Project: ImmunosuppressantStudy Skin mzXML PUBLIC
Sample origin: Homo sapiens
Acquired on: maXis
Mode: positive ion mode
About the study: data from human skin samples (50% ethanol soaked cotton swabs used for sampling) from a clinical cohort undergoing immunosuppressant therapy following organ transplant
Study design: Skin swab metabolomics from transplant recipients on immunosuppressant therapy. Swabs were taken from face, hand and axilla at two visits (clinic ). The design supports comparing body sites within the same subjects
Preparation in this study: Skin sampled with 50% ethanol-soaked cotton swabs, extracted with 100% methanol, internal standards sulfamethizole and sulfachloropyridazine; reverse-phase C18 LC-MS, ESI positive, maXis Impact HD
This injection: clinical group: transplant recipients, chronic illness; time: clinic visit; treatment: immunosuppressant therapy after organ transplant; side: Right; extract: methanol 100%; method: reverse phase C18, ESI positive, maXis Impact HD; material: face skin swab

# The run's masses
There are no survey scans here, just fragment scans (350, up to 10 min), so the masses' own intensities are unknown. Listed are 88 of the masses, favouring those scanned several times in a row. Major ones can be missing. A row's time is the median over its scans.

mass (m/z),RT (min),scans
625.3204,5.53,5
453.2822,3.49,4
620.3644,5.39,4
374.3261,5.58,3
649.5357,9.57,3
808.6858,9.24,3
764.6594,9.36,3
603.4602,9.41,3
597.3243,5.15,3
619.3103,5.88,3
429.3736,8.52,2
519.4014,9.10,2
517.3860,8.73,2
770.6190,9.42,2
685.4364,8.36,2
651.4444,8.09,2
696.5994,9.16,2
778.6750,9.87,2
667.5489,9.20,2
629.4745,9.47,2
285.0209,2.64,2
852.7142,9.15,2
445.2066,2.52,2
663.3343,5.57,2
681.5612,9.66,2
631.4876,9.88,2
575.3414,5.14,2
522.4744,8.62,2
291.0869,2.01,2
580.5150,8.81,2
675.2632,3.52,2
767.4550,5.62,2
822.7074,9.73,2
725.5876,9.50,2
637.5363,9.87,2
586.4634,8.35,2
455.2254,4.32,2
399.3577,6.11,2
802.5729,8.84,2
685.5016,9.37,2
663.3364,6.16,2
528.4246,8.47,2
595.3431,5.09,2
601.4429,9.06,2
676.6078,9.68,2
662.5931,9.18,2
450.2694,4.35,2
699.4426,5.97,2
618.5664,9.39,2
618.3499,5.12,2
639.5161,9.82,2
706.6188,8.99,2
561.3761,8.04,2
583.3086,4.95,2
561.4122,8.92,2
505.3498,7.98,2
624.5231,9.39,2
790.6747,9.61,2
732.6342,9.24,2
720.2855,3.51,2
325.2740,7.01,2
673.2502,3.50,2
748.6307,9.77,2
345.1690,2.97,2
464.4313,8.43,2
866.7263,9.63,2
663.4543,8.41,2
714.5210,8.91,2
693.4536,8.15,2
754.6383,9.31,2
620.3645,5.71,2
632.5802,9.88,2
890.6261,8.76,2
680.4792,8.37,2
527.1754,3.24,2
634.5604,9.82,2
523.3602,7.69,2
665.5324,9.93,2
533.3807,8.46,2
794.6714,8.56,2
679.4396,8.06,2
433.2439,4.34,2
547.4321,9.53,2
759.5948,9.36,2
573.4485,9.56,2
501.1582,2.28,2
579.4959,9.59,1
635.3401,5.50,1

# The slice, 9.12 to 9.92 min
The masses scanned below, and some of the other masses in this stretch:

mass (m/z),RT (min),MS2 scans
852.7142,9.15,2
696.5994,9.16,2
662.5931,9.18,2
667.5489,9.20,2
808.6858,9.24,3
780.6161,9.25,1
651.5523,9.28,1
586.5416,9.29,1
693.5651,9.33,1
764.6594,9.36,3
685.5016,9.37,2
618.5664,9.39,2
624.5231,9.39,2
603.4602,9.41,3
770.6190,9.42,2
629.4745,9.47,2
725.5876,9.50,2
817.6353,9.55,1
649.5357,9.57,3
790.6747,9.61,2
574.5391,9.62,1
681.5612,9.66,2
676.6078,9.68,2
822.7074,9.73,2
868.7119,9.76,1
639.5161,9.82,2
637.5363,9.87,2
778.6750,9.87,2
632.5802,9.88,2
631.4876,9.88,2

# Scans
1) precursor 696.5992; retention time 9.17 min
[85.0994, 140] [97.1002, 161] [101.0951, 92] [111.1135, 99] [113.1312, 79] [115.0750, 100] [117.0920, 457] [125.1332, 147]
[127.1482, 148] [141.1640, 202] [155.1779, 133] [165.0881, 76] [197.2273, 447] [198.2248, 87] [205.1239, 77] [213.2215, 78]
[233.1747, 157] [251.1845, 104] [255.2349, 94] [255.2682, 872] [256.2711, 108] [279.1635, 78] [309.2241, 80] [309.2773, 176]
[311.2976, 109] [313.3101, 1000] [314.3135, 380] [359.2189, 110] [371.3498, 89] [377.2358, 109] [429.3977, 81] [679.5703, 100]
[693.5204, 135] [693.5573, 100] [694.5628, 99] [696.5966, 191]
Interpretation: Mass differences fit NH3 to 679.5703. Likely formula C38H78O9 ([M+NH4]+, ion C38H82NO9+). Class: Organooxygen compounds.
Possible structures for C38H78O9 [M+NH4]+ (probability):
- CCCCCCCCCCCCCCOCC(C)OCC(C)OCC(C)OCC(C)OCC(C)OCC(C)OCC(C)OCC(C)O (in silico) (21%)
- not listed (79%)

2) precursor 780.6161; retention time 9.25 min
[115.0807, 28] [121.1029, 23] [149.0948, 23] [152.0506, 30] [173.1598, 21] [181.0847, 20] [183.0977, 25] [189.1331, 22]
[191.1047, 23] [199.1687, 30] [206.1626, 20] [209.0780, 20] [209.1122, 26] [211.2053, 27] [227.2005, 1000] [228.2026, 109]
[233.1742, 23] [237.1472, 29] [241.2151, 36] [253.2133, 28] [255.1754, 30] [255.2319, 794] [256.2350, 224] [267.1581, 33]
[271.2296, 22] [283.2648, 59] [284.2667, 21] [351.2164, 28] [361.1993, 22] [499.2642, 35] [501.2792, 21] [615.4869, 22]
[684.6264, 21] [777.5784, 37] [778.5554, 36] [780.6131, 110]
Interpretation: Assigned product ions: 283.2648 C18H35O2+, 255.2319 C16H31O2+, 227.2005 C14H27O2+. Likely formula C42H82O11 ([M+NH4]+, ion C42H86NO11+). Class: Glycerolipids.
Possible structures for C42H82O11 [M+NH4]+ (probability):
- CCCCCCCCCCCCCC(=O)OCCOCCOCCOCCOCCOCCOCCOCCOC(=O)CCCCCCCCCCC (in silico) (21%)
- not listed (79%)

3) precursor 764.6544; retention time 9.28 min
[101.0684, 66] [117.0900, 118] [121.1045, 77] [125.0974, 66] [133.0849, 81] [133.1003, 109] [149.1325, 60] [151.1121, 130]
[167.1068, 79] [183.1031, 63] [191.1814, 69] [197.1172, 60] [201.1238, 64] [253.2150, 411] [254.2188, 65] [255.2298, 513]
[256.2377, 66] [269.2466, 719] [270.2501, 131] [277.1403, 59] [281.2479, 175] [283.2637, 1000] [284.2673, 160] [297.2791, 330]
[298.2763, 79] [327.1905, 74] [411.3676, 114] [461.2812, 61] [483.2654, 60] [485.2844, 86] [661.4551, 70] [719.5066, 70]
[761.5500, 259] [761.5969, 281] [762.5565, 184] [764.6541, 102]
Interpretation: Low-mass fragments fit 151.1121 C10H15O+, 149.1325 C11H17+. No formula scored well. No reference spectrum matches.

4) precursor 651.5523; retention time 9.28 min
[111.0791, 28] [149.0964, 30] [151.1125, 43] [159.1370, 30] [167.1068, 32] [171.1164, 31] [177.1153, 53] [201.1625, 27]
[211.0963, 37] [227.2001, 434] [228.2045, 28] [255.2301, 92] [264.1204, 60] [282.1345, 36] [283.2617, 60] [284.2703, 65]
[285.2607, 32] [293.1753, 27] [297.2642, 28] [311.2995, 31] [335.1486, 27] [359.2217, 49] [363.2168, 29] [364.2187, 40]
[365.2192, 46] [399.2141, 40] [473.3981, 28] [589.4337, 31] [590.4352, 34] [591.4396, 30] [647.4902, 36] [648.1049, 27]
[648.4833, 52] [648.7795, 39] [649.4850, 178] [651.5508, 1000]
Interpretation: Low-mass fragments fit 171.1164 C13H15+, 151.1125 C10H15O+. No formula scored well. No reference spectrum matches.

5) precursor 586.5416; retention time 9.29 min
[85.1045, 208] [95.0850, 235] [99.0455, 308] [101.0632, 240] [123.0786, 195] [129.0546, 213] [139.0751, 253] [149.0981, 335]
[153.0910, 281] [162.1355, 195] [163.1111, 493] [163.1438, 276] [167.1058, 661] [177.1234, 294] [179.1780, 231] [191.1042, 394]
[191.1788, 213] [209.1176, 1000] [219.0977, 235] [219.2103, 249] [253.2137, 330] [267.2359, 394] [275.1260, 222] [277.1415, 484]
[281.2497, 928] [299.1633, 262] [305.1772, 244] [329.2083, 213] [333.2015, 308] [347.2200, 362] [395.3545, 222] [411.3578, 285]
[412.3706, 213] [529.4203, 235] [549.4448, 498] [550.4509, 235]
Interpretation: Fragments: 209.1176 C12H17O3+, 167.1058 C10H15O2+, 163.1111 C11H15O+, 153.0910 C9H13O2+. Tentative composition C35H72NO5+.

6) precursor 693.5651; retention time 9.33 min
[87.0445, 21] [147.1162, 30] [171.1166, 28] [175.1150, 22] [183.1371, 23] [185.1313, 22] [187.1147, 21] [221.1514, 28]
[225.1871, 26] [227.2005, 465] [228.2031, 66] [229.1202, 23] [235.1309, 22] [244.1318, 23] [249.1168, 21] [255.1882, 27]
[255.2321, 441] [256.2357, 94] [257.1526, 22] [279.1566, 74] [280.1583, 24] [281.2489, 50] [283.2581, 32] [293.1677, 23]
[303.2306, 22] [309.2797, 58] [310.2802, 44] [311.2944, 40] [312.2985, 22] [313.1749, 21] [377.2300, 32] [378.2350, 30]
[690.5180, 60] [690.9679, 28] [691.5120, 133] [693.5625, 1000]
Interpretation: Low-mass fragments fit 171.1166 C13H15+, 147.1162 C11H15+. No formula scored well. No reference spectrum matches.

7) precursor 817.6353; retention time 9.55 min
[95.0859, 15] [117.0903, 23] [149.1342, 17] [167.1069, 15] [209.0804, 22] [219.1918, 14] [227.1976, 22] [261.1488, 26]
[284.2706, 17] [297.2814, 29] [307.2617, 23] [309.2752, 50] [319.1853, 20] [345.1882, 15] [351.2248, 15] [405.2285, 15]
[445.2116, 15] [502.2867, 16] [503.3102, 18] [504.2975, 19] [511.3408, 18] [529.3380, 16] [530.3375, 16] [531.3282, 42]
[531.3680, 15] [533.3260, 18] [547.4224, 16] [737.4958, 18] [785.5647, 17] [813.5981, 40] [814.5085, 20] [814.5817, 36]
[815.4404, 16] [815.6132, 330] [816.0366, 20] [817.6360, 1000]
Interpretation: Tentative composition C44H90NaO11+. This ion alone may not settle the call.

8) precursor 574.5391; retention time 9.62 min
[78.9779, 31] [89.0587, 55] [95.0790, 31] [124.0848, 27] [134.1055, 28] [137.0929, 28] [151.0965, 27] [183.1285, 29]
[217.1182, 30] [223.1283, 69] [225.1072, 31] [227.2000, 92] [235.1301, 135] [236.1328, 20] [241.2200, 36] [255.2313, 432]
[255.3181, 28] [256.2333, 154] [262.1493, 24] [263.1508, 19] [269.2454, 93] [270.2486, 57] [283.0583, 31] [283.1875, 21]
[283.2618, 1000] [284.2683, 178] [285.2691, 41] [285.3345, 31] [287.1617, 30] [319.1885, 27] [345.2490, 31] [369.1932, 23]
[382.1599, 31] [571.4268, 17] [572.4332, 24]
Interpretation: Low-mass fragments fit 89.0587 C4H9O2+. Formula candidates: C34H72NO5+, score 0.23. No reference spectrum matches.

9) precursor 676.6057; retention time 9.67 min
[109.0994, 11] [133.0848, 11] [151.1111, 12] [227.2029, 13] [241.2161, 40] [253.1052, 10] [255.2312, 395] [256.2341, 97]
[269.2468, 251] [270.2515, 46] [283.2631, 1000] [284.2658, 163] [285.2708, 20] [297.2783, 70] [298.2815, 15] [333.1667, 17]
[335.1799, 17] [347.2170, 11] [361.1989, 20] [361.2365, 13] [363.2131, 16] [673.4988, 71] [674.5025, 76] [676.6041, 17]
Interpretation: Formula candidates: C39H82NO7+, score 0.19. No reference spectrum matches.

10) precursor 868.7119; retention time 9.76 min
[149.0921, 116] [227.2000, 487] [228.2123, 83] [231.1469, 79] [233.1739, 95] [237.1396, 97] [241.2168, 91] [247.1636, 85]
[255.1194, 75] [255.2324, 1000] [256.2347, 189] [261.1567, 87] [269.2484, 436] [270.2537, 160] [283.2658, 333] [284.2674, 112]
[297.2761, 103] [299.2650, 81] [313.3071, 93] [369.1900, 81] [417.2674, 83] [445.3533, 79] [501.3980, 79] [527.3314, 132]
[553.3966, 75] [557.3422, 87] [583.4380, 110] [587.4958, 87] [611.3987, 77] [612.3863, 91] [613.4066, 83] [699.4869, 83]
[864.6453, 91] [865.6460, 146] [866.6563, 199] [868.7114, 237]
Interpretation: Low-mass fragments fit 149.0921 C5H13N2O3+. No formula scored well. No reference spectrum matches.

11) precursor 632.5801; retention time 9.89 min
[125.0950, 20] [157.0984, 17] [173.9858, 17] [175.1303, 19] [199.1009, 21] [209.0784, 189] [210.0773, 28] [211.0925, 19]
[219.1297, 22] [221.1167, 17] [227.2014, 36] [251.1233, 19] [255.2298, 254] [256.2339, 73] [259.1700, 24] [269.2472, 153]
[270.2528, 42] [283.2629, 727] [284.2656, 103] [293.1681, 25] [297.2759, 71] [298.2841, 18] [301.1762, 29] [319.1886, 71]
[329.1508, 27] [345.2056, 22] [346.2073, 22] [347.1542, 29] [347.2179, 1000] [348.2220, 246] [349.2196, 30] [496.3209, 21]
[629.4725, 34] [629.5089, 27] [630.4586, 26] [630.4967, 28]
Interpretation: Tentative composition C37H78NO6+. A better scan would help confirm this. Some main peaks are unassigned, so the spectrum may be mixed.

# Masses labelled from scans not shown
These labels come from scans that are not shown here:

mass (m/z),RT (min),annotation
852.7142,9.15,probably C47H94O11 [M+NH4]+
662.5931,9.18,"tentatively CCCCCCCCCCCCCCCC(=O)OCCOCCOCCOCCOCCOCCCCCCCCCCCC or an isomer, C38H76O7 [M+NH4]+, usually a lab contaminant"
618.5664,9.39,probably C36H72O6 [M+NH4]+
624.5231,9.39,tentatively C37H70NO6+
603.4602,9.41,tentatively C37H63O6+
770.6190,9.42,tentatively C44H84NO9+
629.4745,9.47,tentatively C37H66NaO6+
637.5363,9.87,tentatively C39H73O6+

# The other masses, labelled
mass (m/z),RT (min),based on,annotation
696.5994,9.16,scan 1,probably C38H78O9 [M+NH4]+
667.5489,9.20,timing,"probably [M+Na]+ of the molecule that gives 662.5931 (C38H76O7), usually a lab contaminant"
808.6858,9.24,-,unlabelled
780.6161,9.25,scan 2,probably C42H82O11 [M+NH4]+
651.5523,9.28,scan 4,unlabelled
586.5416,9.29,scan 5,tentatively C35H72NO5+
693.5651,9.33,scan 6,unlabelled
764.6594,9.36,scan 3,unlabelled
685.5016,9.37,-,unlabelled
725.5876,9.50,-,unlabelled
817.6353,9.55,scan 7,tentatively C44H90NaO11+
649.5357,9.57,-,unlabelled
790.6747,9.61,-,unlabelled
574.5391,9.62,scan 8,unlabelled
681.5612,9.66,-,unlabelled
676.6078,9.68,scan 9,unlabelled
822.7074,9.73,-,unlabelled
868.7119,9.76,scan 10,unlabelled
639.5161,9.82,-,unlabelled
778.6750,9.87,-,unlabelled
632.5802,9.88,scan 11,tentatively C37H78NO6+ (the spectrum may be mixed)
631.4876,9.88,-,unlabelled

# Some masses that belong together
- At 9.18 min, 2 masses probably come from one molecule, tentatively CCCCCCCCCCCCCCCC(=O)OCCOCCOCCOCCOCCOCCCCCCCCCCCC or an isomer (C38H76O7), usually a lab contaminant: 662.5931 [M+NH4]+ and 667.5489 [M+Na]+.